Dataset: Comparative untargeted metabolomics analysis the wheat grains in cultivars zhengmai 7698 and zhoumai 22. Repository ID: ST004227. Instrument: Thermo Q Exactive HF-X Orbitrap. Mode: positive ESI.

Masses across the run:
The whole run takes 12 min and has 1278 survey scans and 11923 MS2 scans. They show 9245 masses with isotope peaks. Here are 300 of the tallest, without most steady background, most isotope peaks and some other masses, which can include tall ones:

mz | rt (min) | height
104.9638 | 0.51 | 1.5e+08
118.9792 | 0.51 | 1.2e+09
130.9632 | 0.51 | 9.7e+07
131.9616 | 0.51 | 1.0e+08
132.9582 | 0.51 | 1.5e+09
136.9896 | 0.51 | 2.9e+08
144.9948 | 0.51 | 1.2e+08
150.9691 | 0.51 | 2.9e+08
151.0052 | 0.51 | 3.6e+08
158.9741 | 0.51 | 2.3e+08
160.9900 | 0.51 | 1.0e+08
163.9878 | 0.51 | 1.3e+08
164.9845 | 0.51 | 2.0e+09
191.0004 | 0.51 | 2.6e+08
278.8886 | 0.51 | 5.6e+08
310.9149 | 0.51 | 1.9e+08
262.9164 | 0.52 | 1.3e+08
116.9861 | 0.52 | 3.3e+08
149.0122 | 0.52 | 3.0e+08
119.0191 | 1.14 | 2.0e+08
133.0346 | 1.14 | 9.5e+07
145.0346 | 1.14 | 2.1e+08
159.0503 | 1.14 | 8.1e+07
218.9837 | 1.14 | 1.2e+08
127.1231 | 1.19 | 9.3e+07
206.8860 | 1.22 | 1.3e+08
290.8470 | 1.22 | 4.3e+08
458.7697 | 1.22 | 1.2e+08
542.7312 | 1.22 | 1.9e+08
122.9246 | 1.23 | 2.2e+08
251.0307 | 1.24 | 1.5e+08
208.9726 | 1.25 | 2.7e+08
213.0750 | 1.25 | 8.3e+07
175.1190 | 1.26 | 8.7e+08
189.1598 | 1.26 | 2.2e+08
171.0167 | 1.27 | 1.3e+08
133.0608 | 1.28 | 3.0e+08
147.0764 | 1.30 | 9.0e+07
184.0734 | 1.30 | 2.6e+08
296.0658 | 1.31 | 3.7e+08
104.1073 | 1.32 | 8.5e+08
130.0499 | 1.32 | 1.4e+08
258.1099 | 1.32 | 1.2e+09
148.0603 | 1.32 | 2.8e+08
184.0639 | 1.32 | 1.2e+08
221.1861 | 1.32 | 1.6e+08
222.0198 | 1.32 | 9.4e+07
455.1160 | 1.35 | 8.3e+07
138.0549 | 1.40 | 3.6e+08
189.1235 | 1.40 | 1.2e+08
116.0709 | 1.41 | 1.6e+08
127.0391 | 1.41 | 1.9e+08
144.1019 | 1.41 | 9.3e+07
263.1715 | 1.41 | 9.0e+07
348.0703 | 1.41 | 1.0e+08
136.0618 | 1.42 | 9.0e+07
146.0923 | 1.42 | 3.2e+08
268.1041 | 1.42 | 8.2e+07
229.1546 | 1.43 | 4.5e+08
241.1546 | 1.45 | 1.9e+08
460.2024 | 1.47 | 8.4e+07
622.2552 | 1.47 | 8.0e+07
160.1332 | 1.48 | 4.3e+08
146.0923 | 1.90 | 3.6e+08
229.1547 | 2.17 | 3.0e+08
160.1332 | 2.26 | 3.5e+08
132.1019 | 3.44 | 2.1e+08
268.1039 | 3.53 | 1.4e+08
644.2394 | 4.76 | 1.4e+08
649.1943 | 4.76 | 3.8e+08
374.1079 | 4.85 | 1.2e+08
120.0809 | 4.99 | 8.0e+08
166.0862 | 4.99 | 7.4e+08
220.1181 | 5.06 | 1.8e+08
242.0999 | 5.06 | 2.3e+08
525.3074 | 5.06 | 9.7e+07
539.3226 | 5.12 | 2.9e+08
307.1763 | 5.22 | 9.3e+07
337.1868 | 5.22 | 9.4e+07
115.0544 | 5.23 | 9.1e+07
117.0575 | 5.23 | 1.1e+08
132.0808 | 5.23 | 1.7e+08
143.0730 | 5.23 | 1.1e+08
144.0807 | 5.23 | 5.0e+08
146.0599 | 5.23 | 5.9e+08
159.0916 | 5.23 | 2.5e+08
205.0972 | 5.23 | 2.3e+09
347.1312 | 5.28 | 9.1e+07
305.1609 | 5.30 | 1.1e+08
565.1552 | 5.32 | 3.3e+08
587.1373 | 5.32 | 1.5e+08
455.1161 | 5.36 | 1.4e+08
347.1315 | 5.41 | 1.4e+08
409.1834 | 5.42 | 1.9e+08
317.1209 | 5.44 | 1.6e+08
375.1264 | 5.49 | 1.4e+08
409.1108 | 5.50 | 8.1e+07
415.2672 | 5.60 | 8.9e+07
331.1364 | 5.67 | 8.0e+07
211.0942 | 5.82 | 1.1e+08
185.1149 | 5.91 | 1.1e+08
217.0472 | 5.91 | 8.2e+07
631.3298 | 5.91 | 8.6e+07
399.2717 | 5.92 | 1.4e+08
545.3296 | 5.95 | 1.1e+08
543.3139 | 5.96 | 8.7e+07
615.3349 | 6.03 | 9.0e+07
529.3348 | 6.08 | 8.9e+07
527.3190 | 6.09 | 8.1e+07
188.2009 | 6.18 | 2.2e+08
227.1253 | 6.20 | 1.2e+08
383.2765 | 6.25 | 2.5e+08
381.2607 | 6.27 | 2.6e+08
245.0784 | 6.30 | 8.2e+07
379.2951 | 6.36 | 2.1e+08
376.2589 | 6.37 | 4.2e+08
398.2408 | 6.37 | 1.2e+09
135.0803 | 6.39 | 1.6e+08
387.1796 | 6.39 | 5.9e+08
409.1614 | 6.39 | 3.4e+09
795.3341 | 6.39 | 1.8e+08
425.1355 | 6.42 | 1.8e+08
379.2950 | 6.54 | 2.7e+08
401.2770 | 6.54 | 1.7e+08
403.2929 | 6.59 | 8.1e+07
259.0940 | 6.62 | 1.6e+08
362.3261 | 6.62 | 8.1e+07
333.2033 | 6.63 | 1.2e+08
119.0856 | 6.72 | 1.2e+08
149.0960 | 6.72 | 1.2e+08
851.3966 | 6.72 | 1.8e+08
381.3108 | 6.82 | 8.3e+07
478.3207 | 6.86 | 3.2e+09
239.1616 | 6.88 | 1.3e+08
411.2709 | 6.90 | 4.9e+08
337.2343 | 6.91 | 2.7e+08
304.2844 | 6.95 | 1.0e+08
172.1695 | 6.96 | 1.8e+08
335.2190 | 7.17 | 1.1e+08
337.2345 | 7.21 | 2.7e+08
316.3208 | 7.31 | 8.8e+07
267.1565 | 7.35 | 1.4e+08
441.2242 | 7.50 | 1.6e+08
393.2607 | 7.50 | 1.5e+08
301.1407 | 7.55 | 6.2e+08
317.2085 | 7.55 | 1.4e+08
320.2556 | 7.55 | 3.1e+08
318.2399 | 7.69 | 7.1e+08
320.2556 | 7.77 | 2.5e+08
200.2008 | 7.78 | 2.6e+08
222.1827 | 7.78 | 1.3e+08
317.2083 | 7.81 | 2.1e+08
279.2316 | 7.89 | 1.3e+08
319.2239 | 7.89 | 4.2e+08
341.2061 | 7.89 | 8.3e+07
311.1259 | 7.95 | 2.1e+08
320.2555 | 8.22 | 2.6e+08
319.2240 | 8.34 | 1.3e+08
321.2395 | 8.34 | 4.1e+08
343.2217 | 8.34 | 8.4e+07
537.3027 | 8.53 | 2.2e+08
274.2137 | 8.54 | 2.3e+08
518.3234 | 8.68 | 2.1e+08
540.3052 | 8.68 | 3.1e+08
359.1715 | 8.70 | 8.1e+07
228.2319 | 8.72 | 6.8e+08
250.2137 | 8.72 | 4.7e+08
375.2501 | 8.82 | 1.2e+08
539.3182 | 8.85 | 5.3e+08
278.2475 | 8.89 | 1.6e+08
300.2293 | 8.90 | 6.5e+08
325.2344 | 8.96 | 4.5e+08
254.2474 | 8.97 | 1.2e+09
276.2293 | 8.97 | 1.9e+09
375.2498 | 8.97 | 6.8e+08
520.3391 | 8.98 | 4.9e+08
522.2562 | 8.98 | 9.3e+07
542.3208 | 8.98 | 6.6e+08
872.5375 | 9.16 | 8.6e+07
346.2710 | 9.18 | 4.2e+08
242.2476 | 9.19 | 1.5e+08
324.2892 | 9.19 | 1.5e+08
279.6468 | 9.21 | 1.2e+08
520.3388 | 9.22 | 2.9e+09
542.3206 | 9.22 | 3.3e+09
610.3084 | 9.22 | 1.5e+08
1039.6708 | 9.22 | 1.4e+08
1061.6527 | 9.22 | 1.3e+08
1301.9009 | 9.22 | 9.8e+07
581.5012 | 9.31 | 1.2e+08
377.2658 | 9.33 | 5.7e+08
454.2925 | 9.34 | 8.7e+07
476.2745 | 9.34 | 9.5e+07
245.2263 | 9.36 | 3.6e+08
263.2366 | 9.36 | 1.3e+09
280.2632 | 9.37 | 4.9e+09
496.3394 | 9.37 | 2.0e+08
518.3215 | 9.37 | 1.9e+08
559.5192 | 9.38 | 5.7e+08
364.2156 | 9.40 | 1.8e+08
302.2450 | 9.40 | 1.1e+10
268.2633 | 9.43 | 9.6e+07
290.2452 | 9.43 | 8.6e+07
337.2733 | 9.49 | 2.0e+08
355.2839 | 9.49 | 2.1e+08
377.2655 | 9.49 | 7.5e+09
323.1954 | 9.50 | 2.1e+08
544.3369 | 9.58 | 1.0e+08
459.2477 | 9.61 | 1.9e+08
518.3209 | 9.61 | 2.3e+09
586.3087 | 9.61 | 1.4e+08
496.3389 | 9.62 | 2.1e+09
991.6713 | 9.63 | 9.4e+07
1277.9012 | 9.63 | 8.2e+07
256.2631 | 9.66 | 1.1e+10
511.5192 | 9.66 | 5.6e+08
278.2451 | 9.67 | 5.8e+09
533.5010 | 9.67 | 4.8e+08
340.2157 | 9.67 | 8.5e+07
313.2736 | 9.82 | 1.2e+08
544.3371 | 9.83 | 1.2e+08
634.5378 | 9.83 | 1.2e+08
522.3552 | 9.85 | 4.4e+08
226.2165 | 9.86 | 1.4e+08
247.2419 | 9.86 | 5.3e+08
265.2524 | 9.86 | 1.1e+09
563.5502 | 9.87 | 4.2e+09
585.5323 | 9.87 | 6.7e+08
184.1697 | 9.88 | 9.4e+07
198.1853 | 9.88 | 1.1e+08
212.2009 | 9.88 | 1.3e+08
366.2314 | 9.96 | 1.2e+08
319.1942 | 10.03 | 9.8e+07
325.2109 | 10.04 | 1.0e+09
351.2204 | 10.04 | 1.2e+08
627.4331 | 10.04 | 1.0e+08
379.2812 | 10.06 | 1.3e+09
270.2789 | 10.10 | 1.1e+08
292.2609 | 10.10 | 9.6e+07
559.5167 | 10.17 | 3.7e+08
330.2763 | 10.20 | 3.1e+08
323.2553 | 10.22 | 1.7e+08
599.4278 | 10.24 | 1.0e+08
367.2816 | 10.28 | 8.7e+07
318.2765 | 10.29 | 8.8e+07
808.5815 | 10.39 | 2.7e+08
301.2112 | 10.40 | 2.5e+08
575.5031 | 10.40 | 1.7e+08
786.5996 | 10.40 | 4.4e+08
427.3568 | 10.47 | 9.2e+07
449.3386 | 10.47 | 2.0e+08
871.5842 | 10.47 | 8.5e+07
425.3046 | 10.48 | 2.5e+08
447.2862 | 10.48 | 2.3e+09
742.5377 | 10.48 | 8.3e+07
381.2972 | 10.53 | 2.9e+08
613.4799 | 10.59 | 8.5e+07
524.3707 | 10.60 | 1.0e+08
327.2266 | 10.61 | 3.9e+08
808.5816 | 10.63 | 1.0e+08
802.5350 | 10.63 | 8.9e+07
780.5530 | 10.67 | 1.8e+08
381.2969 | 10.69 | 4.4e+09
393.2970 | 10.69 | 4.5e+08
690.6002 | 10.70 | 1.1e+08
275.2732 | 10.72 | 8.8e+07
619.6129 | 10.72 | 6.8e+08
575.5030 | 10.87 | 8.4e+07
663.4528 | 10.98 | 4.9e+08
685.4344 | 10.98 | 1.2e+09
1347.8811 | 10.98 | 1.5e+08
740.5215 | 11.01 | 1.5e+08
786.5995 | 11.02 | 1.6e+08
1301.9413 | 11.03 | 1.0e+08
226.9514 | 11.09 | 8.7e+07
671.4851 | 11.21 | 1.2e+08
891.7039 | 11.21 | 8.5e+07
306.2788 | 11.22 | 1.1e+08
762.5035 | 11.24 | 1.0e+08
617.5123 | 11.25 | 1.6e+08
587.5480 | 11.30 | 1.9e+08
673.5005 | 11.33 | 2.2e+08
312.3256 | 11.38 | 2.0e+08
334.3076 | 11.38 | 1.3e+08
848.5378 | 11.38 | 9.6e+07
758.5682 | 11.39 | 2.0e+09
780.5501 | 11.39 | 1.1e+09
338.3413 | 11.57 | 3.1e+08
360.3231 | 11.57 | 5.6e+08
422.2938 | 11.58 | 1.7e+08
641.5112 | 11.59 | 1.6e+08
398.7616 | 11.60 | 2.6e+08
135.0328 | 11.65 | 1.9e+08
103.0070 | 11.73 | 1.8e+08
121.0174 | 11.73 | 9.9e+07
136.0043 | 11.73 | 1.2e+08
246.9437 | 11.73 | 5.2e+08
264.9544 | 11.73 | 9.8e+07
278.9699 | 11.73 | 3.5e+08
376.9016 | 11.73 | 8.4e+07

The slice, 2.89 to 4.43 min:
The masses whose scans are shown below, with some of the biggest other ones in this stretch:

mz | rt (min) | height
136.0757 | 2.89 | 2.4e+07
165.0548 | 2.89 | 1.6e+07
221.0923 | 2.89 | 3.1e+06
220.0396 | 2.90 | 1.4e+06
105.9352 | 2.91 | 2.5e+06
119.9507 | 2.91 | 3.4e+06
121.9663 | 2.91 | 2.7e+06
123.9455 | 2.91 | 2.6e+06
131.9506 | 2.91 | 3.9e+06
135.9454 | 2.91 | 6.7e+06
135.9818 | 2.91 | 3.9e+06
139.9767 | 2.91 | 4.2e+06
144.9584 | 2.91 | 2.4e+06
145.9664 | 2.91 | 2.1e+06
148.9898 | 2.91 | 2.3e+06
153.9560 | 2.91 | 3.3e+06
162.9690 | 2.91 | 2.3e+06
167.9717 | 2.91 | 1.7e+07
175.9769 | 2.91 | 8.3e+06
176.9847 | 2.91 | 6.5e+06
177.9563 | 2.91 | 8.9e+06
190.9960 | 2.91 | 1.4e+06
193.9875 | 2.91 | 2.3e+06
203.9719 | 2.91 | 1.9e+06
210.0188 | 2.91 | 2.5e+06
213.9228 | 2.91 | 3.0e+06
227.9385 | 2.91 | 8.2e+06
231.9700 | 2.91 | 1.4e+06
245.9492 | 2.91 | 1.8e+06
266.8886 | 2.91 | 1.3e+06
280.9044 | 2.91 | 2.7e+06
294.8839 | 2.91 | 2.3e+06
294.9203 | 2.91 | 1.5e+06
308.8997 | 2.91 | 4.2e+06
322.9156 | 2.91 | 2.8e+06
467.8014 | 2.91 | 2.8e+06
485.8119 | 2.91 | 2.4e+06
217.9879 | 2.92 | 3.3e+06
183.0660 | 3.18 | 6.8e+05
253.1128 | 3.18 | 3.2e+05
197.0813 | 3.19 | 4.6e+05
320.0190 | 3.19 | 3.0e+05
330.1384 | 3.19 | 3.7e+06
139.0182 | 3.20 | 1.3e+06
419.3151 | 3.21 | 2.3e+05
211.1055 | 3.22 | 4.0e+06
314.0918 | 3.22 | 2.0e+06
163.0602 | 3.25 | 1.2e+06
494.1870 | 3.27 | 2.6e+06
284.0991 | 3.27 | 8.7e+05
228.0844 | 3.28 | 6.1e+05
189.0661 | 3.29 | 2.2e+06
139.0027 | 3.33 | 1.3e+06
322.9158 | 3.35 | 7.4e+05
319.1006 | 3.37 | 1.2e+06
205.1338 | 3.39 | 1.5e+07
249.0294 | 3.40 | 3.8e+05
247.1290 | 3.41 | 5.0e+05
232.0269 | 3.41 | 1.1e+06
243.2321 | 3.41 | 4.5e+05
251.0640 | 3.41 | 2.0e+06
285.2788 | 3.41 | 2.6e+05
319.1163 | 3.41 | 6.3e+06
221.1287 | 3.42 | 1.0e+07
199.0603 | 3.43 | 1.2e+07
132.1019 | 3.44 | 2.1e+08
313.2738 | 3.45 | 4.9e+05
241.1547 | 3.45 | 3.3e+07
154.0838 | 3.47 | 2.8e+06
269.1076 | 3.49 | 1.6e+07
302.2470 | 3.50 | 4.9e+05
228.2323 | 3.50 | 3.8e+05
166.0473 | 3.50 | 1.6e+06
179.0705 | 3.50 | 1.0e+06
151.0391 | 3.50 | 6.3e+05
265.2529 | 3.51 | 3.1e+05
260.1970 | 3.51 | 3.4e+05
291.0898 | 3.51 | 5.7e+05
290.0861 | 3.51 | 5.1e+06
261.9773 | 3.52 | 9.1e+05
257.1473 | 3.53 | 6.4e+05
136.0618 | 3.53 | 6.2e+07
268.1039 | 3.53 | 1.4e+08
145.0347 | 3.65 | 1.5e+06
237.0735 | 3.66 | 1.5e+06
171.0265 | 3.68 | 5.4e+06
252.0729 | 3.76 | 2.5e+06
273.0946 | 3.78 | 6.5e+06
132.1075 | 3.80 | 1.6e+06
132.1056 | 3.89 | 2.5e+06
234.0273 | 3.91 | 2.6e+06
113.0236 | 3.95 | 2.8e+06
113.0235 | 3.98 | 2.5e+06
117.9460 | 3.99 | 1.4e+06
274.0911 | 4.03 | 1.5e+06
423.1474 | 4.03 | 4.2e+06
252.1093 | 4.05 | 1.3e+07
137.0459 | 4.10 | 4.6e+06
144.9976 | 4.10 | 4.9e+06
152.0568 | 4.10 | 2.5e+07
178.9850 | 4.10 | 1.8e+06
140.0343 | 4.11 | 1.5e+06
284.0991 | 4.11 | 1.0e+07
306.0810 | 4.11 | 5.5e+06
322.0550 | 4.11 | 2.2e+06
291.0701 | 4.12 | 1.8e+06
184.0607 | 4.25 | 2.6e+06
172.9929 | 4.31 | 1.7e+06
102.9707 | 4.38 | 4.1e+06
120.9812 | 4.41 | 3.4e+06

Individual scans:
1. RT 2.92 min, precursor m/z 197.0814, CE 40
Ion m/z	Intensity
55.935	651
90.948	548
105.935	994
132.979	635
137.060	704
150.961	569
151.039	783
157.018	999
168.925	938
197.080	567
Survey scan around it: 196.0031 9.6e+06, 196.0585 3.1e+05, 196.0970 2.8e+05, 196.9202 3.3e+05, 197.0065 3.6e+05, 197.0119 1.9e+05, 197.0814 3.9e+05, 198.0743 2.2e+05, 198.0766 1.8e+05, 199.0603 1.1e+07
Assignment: Neutral losses: C2H6O to 151.039, C2H4O2 to 137.060. No formula scored well. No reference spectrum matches. The spectrum may be mixed.

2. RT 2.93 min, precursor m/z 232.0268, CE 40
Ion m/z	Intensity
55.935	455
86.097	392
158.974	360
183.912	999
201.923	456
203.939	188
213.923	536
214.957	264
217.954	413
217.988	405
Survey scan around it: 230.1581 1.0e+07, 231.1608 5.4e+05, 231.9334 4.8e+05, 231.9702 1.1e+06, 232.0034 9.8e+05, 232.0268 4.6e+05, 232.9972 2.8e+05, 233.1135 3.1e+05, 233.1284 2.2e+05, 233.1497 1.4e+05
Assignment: Likely inorganic or metal-containing ion. Estimated probability 0.80. The spectrum may be mixed.

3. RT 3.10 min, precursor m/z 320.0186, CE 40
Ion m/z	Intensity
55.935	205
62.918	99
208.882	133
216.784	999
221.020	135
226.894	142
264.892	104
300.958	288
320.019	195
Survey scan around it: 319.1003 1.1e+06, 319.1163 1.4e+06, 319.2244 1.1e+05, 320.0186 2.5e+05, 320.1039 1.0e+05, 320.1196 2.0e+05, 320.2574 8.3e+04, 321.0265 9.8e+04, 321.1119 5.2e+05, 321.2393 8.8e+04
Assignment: Likely inorganic or metal-containing ion. Estimated probability 0.65. The spectrum may be mixed.

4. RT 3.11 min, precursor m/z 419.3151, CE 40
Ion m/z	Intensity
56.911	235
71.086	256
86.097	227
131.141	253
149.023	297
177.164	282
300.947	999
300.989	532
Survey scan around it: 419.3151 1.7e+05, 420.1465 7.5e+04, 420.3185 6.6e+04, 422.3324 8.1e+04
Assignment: Fragments with one fitting formula: 86.097 C5H12N+, 71.086 C5H11+. No formula scored well. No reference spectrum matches.

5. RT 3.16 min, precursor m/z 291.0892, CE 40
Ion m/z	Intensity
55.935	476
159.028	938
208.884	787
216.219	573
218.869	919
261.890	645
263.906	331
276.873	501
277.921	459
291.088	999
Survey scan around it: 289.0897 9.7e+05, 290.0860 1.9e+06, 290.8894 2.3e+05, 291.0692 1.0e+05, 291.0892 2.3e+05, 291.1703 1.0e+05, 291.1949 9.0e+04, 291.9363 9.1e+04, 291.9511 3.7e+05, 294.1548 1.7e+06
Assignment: Likely inorganic or metal-containing ion. Estimated probability 0.80. The spectrum may be mixed.

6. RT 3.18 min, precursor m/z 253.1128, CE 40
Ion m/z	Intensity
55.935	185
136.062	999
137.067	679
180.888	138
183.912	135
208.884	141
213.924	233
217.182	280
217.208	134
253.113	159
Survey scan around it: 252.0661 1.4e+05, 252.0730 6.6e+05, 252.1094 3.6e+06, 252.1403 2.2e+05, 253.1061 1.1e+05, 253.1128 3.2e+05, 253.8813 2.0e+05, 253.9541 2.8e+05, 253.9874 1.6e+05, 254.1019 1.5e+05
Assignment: Tentatively Deoxyadenosine, Nc1ncnc2c1ncn2C1CC(O)C(CO)O1 or a related isomer (C10H13N5O3, [M+H]+). What was isolated is the M+1 isotope of that ion. Estimated probability 0.60. The spectrum may be mixed.

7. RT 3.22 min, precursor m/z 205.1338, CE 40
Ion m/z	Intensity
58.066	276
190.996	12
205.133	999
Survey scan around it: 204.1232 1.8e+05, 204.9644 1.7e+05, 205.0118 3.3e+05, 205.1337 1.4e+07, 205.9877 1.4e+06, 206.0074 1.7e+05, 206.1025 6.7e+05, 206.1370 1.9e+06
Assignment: C12H17N2O+; most likely C12H16N2O as [M+H]+. No structure assigned. Estimated probability 0.93.
Chance of each structure for C12H16N2O [M+H]+:
  N-Methylcytisine, CN1CC2CC(C1)c1cccc(=O)n1C2, p=49%
  other, p=51%

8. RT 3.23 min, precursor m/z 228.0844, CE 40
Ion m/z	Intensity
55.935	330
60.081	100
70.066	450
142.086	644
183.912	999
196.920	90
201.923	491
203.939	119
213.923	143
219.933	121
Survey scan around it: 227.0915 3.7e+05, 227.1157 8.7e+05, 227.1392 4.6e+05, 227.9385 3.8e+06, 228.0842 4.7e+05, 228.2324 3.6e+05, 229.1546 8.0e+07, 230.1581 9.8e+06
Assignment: Fragments with one fitting formula: 70.066 C4H8N+, 60.081 C3H10N+. No formula scored well. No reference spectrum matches. The spectrum may be mixed.

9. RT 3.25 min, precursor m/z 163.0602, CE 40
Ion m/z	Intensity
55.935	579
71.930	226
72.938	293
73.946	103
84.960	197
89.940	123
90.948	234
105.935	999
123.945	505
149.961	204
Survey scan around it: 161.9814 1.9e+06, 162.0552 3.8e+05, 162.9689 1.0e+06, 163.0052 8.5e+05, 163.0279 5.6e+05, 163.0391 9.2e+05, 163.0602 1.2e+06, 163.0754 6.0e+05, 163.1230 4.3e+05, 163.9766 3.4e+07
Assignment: Likely inorganic or metal-containing ion. Estimated probability 0.80. The spectrum may be mixed.

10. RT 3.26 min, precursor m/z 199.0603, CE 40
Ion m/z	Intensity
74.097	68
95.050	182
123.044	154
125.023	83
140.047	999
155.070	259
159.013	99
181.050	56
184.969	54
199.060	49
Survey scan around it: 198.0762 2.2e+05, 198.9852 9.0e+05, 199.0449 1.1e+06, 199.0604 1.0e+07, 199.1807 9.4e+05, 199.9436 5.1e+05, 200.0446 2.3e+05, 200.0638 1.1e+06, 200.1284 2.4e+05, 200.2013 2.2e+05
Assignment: [M+H]+ of Syringic acid (C9H10O5); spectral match. COc1cc(C(=O)O)cc(OC)c1O Isomers are not excluded.

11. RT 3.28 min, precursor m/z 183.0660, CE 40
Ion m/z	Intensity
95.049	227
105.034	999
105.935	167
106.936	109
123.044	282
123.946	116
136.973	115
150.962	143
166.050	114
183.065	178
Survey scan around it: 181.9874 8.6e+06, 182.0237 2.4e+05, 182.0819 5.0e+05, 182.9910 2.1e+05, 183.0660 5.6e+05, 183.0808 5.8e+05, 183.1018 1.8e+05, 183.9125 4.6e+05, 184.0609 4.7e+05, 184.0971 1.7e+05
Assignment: Ion formula C9H11O4+; adduct and structure open. Estimated probability 0.92.

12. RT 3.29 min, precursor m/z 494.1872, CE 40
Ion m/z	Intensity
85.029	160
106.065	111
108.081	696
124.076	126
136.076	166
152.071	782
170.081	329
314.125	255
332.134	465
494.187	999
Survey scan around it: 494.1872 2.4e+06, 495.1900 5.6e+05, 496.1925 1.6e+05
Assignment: Ion formula C20H32NO13+; adduct and structure open. Estimated probability 1.00. Class: Pyridines and derivatives.

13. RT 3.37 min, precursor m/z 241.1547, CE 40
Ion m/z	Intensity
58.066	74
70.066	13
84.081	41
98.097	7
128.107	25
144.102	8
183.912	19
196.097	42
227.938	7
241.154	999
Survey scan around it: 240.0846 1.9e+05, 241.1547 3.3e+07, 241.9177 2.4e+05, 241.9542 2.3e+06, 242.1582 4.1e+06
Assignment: Ion formula C12H21N2O3+; adduct and structure open. Estimated probability 1.00. Class: Carboxylic acids and derivatives.

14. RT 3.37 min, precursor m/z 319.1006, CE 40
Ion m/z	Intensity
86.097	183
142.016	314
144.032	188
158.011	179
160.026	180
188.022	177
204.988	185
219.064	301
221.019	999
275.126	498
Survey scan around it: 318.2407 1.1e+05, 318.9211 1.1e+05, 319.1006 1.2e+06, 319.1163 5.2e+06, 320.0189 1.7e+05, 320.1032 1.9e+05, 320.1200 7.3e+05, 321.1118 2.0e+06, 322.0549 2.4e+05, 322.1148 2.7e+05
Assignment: Fragments with one fitting formula: 86.097 C5H12N+. No formula scored well. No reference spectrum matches. The spectrum may be mixed.

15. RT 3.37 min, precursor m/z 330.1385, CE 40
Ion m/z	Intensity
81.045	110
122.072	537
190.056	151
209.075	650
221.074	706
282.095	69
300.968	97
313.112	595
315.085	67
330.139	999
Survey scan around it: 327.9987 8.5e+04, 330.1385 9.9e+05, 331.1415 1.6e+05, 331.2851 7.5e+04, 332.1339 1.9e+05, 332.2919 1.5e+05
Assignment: C16H20N5OS+ fits the precursor's mass; [M+H]+ of C16H19N5OS. Structure not assigned.

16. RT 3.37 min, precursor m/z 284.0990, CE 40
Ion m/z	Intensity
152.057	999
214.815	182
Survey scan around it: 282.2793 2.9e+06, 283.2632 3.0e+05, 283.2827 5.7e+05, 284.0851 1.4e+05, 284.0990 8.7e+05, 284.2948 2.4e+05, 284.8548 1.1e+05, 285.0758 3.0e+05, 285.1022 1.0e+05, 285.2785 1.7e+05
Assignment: C10H14N5O5+; most likely C10H13N5O5 as [M+H]+. No structure assigned. Estimated probability 0.96. Class: Purine nucleosides.
Chance of each structure for C10H13N5O5 [M+H]+:
  Guanosine, Nc1nc2c(ncn2C2OC(CO)C(O)C2O)c(=O)[nH]1, p=36%
  other, p=64%

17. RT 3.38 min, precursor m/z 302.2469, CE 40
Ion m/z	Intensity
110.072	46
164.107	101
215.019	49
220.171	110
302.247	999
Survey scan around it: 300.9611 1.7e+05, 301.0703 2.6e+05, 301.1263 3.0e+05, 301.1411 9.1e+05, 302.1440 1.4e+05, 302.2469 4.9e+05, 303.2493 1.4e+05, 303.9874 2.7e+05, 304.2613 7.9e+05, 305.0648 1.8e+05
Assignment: Ion formula C20H32NO+; adduct and structure open. Estimated probability 0.92.

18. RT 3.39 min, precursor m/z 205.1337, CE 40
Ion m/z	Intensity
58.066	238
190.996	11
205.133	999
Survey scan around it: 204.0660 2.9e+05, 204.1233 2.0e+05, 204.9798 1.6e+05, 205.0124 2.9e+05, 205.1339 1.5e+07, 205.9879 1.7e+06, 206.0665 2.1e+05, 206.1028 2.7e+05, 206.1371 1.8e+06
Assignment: C12H17N2O+; most likely C12H16N2O as [M+H]+. No structure assigned. Estimated probability 0.93.
Chance of each structure for C12H16N2O [M+H]+:
  N-Methylcytisine, CN1CC2CC(C1)c1cccc(=O)n1C2, p=49%
  other, p=51%

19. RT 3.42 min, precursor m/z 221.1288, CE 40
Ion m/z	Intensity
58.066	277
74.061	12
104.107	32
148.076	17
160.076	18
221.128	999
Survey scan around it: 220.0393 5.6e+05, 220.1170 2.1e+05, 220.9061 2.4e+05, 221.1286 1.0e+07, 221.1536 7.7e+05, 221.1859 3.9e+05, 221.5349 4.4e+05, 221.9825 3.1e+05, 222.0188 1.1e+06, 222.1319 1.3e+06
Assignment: C12H17N2O2+; most likely C12H16N2O2 as [M+H]+. No structure assigned. Estimated probability 0.81.
Chance of each structure for C12H16N2O2 [M+H]+:
  O=c1cccc2n1CC1CC2CN(CO)C1, p=46%
  C[N+]1([O-])CC2CC(C1)c1cccc(=O)n1C2, p=3%
  other, p=51%

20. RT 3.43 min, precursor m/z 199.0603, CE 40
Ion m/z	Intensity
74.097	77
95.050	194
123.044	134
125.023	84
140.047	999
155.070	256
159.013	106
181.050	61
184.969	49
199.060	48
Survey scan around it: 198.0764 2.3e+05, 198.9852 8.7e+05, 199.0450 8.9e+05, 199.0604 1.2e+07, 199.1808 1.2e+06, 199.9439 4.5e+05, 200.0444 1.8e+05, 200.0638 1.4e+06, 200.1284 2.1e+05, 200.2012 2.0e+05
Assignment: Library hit: Syringic acid; C9H10O5; [M+H]+; COc1cc(C(=O)O)cc(OC)c1O. Isomers are not excluded. Compound class: Benzenoids / Benzene and substituted derivatives.

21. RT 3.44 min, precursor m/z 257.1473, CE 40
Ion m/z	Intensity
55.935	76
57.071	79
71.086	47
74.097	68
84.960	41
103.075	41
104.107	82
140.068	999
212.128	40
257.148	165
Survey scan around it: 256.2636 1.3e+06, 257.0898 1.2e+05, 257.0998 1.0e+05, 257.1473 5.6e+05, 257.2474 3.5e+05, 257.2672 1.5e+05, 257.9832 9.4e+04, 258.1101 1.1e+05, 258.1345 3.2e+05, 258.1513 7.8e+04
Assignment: Ion formula C10H22N2NaO4+; adduct and structure open. Estimated probability 0.97.

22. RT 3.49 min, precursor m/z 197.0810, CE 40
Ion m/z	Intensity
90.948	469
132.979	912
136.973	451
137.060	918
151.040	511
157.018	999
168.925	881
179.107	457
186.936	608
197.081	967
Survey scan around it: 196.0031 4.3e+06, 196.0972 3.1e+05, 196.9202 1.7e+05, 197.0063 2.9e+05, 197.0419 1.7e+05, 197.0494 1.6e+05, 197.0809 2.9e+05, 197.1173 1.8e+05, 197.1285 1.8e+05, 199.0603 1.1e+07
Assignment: Neutral losses: C2H6O to 151.040, C2H4O2 to 137.060. Tentative composition C10H13O4+. This spectrum alone may not be enough to confirm it. The spectrum may be mixed.

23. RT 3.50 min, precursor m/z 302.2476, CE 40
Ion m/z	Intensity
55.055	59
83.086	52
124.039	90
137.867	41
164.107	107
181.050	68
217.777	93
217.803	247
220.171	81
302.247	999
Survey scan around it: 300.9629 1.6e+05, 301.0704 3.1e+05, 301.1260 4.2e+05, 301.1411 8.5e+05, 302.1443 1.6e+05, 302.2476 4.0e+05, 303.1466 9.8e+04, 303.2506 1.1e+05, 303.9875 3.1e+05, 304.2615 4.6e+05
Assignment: Ion formula C20H32NO+; adduct and structure open. A better scan would help confirm this.

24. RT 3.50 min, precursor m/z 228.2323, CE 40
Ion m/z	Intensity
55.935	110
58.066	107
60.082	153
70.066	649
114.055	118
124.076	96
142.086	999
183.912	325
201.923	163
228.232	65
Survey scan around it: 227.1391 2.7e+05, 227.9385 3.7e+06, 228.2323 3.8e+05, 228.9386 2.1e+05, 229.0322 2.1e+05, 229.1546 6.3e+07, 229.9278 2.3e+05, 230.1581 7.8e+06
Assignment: Fragments with one fitting formula: 70.066 C4H8N+, 60.082 C3H10N+, 58.066 C3H8N+. No formula scored well. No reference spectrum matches. The spectrum may be mixed.

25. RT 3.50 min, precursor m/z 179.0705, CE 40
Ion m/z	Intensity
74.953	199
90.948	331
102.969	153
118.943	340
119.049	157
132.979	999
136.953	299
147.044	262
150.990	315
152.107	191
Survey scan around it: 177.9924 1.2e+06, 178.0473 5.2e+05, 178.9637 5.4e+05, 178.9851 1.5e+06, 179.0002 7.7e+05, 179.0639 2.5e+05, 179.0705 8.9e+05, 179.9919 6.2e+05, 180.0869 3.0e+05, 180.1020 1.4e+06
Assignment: Tentative composition C10H11O3+. This spectrum alone may not be enough to confirm it. Much of the strong signal is not assigned to this ion. The spectrum may be mixed.

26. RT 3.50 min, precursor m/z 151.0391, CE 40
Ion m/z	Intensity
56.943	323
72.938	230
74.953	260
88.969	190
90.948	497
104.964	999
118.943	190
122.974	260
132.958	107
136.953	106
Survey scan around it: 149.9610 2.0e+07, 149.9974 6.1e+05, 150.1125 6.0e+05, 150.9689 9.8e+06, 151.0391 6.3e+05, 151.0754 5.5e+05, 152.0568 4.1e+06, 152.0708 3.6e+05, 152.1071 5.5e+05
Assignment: Likely inorganic or metal-containing ion. Estimated probability 0.80. The spectrum may be mixed.

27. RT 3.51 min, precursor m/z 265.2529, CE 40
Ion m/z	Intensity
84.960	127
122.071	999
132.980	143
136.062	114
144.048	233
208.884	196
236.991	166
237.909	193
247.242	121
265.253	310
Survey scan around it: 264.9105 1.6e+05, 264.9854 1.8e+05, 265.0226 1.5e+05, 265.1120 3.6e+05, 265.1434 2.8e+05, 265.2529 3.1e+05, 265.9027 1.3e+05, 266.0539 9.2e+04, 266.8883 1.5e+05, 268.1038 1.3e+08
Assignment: Tentative composition C18H33O+. Another ion of the same compound would help confirm this. The spectrum may be mixed.

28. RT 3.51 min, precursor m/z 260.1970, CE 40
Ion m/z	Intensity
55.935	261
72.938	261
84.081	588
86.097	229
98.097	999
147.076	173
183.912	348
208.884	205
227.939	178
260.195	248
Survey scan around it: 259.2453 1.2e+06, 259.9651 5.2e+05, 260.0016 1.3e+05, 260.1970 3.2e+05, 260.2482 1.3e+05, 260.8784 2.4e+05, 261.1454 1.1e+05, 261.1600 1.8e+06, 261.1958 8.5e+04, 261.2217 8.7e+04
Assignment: Tentative composition C12H26N3O3+. Estimated probability 0.51. The spectrum may be mixed.

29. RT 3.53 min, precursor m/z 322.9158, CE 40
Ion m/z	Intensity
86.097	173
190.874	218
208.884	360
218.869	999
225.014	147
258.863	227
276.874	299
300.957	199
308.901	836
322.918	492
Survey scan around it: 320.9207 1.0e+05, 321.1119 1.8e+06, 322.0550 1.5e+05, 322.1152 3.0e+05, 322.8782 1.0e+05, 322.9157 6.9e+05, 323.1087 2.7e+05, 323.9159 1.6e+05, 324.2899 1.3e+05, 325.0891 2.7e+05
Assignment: Likely inorganic or metal-containing ion. Estimated probability 0.80.

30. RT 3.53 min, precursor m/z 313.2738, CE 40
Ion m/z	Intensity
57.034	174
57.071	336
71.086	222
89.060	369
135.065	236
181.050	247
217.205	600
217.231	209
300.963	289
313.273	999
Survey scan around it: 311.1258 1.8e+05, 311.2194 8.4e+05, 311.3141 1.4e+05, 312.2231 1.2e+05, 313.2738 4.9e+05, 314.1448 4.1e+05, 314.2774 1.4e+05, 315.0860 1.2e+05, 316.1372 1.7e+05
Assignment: Tentative composition C19H37O3+.

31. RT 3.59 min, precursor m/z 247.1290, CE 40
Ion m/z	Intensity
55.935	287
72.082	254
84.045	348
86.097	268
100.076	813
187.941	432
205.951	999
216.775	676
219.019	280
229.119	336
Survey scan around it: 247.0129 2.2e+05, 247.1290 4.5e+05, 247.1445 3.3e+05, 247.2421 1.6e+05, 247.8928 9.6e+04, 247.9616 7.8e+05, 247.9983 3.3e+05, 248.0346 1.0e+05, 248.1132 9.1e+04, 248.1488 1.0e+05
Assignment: Neutral losses: H2O to 229.119. Fragments with one fitting formula: 100.076 C5H10NO+, 86.097 C5H12N+, 84.045 C4H6NO+, 72.082 C4H10N+. No formula scored well. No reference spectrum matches. The spectrum may be mixed.

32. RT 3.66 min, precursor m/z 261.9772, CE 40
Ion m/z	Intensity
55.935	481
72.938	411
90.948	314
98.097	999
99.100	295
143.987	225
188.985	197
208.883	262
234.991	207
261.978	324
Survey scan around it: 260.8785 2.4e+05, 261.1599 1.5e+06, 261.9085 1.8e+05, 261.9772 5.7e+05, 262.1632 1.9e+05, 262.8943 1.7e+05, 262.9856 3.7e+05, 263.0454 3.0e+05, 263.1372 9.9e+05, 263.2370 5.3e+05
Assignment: Likely inorganic or metal-containing ion. Estimated probability 0.80. The spectrum may be mixed.

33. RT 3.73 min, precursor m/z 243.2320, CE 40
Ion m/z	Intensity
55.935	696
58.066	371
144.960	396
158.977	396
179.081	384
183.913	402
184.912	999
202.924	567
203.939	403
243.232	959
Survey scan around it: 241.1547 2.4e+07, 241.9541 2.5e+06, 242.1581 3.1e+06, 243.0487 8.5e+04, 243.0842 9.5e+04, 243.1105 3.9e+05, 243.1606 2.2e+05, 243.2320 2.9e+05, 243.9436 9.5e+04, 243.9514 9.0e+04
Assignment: Likely inorganic or metal-containing ion. Estimated probability 0.80. The spectrum may be mixed.

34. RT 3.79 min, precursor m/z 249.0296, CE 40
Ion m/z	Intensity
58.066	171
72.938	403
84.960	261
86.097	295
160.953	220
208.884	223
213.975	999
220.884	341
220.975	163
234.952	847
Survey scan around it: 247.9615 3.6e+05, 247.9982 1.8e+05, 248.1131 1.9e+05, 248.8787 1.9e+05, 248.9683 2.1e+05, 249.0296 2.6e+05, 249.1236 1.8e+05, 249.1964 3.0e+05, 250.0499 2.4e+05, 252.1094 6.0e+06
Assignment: Likely inorganic or metal-containing ion. Estimated probability 0.80. The spectrum may be mixed.

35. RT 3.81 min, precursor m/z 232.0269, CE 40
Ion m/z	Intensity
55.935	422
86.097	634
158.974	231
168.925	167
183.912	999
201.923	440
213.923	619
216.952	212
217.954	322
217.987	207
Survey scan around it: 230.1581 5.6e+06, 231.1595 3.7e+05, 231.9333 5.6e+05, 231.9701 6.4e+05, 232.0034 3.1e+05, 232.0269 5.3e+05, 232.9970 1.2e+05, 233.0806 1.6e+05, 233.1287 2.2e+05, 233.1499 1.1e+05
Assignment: Likely inorganic or metal-containing ion. Estimated probability 0.80. The spectrum may be mixed.

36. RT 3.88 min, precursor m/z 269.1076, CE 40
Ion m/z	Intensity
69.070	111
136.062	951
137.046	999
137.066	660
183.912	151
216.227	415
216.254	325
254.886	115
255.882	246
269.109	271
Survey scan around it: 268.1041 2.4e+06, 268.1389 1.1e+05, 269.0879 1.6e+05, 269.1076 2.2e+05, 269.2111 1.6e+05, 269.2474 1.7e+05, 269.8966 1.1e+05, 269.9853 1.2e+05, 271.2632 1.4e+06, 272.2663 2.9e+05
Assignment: Neutral losses: C5H8O4 to 137.066. Tentatively Adenosine, Nc1ncnc2c1ncn2C1OC(CO)C(O)C1O or a related isomer (C10H13N5O4, [M+H]+). What was isolated is the M+1 isotope of that ion. Estimated probability 0.52. The spectrum may be mixed.

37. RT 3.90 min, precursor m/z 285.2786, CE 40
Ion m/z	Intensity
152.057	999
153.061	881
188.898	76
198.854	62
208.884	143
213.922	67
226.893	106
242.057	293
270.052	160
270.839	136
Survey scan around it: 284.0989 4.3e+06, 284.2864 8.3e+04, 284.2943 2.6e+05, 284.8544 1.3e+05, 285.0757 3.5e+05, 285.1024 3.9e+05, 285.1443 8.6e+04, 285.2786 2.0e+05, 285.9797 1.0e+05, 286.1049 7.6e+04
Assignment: No formula scored well. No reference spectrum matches. The spectrum may be mixed.

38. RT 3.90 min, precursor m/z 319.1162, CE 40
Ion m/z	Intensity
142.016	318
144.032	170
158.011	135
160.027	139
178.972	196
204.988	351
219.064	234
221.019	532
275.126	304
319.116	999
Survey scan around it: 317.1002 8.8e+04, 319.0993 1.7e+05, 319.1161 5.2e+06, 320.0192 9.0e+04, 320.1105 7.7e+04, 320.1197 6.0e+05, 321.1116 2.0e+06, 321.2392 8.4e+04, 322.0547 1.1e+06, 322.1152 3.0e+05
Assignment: Neutral losses: CO2 to 275.126. Formula candidates: C11H20N4O5P+, score 0.17. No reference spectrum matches.

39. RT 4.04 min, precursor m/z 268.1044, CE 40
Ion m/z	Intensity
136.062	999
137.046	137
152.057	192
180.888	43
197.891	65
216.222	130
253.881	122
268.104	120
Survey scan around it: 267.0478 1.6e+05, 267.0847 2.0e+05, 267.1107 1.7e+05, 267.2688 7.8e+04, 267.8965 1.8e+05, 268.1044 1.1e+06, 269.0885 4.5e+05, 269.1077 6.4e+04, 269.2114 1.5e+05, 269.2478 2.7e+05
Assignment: Neutral losses: C5H8O4 to 136.062. Tentatively Adenosine, Nc1ncnc2c1ncn2C1OC(CO)C(O)C1O or a related isomer (C10H13N5O4, [M+H]+). A better scan would help confirm this. Estimated probability 0.55.
Chance of each structure for C10H13N5O4 [M+H]+:
  Adenosine, Nc1ncnc2c1ncn2C1OC(CO)C(O)C1O, p=29%
  other, p=71%

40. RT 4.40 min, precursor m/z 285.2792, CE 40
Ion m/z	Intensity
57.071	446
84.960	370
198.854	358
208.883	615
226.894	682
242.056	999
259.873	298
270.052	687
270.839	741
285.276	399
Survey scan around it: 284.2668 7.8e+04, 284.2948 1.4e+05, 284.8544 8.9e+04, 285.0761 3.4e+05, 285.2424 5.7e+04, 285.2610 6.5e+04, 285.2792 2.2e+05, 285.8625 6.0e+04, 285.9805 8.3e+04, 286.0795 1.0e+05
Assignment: Tentative composition C18H37O2+. This spectrum alone may not be enough to confirm it. The spectrum may be mixed.

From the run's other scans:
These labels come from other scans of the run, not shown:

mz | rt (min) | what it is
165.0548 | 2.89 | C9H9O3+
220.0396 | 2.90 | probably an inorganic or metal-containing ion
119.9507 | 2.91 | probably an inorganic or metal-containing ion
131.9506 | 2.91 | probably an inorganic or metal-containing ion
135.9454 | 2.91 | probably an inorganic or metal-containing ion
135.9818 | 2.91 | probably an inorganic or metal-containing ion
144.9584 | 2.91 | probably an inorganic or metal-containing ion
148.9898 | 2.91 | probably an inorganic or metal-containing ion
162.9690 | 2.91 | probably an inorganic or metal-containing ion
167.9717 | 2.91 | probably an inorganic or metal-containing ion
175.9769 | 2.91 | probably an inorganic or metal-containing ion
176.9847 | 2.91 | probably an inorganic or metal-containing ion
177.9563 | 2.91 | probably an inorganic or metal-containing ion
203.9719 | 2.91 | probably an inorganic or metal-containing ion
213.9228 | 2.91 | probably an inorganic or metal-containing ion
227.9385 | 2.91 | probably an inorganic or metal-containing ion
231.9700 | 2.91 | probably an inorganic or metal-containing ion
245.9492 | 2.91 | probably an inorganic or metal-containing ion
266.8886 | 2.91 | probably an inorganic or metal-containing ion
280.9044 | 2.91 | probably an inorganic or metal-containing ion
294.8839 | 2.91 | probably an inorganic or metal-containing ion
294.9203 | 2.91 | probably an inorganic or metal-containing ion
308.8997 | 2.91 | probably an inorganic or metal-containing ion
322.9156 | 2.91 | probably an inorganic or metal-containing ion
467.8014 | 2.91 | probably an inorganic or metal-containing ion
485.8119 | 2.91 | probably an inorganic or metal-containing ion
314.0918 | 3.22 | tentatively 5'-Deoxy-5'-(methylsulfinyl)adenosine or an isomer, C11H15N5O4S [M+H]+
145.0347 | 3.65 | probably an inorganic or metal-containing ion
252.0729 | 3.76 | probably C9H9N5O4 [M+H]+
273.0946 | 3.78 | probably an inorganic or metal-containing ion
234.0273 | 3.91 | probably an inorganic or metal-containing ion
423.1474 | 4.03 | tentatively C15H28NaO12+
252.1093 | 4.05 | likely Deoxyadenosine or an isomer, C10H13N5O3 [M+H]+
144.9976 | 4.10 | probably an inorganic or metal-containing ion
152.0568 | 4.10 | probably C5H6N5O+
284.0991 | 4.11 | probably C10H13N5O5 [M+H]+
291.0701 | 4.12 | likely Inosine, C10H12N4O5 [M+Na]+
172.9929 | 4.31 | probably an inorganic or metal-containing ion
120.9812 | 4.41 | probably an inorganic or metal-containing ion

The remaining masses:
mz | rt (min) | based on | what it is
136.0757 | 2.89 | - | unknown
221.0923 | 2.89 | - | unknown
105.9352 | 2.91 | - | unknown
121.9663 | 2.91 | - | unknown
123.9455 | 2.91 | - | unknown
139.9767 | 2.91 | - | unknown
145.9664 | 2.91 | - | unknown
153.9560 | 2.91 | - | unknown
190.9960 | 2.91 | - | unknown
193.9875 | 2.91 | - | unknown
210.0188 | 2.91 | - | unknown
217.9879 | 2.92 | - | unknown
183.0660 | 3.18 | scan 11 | C9H11O4+
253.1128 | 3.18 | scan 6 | perhaps an isotope peak of C10H14N5O3+
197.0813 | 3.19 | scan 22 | tentatively C10H13O4+ (the spectrum may be mixed)
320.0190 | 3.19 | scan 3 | probably an inorganic or metal-containing ion
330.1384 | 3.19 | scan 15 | probably C16H19N5OS [M+H]+
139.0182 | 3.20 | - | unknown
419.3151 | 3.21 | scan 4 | unknown
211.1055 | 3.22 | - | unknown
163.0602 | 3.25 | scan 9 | probably an inorganic or metal-containing ion
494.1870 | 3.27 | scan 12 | C20H32NO13+
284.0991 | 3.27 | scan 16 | probably C10H13N5O5 [M+H]+
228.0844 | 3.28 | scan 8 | unknown
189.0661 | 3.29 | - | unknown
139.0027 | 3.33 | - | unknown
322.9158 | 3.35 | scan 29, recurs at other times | probably an inorganic or metal-containing ion (perhaps background, or a peak's tail)
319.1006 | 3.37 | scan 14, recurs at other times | unknown (perhaps background, or a peak's tail)
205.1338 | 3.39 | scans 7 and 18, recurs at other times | probably C12H16N2O [M+H]+ (perhaps background, or a peak's tail)
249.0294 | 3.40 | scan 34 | probably an inorganic or metal-containing ion
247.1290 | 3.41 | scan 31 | unknown
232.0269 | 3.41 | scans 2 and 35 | probably an inorganic or metal-containing ion
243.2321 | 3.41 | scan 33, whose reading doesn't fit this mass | unknown
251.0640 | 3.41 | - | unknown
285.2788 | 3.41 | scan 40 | tentatively C18H37O2+ (the spectrum may be mixed)
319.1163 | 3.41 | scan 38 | unknown
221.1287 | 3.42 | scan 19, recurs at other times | probably C12H16N2O2 [M+H]+ (perhaps background, or a peak's tail)
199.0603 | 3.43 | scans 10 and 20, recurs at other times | putatively Syringic acid, C9H10O5 [M+H]+ (perhaps background, or a peak's tail)
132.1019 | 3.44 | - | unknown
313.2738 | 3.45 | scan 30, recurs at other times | tentatively C19H37O3+ (perhaps background, or a peak's tail)
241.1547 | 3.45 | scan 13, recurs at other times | C12H21N2O3+ (perhaps background, or a peak's tail)
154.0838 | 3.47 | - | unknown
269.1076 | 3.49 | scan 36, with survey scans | probably an isotope peak of 268.1039
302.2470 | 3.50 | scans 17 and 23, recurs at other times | C20H32NO+ (perhaps background, or a peak's tail)
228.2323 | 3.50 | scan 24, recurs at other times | unknown (perhaps background, or a peak's tail)
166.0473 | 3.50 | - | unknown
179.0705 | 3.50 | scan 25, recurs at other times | tentatively C10H11O3+ (the spectrum may be mixed) (perhaps background, or a peak's tail)
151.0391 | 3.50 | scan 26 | probably an inorganic or metal-containing ion
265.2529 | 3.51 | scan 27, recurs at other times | tentatively C18H33O+ (the spectrum may be mixed) (perhaps background, or a peak's tail)
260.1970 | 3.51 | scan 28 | tentatively C12H26N3O3+ (the spectrum may be mixed)
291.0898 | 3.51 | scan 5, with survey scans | probably an isotope peak of 290.0861
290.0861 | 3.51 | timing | probably [M+Na]+ of the molecule that gives 268.1039 (tentatively Adenosine or an isomer)
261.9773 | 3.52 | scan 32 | probably an inorganic or metal-containing ion
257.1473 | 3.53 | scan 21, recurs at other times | C10H22N2NaO4+ (perhaps background, or a peak's tail)
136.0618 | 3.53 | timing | probably an in-source fragment of the molecule that gives 268.1039 (tentatively Adenosine or an isomer)
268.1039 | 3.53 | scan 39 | tentatively Adenosine or an isomer, C10H13N5O4 [M+H]+
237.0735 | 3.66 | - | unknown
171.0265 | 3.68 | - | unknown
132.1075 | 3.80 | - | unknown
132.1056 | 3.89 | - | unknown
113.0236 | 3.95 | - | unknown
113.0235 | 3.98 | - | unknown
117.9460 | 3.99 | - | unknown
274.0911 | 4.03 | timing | probably [M+Na]+ of the molecule that gives 252.1093 (likely Deoxyadenosine or an isomer)
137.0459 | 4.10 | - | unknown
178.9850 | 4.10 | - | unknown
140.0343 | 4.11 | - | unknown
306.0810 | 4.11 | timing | probably [M+Na]+ of the molecule that gives 284.0991 (C10H13N5O5)
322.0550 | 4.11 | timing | probably [M+K]+ of the molecule that gives 284.0991 (C10H13N5O5)
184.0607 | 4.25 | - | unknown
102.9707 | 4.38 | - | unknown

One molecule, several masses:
- At 3.53 min, 3 masses probably come from one molecule, tentatively Adenosine or an isomer (C10H13N5O4): 268.1039 [M+H]+, 290.0861 [M+Na]+ and 136.0618 fragment.
- At 4.05 min, 2 masses probably come from one molecule, likely Deoxyadenosine or an isomer (C10H13N5O3): 252.1093 [M+H]+ and 274.0911 [M+Na]+.
- At 4.11 min, 3 masses probably come from one molecule, C10H13N5O5: 284.0991 [M+H]+, 306.0810 [M+Na]+ and 322.0550 [M+K]+.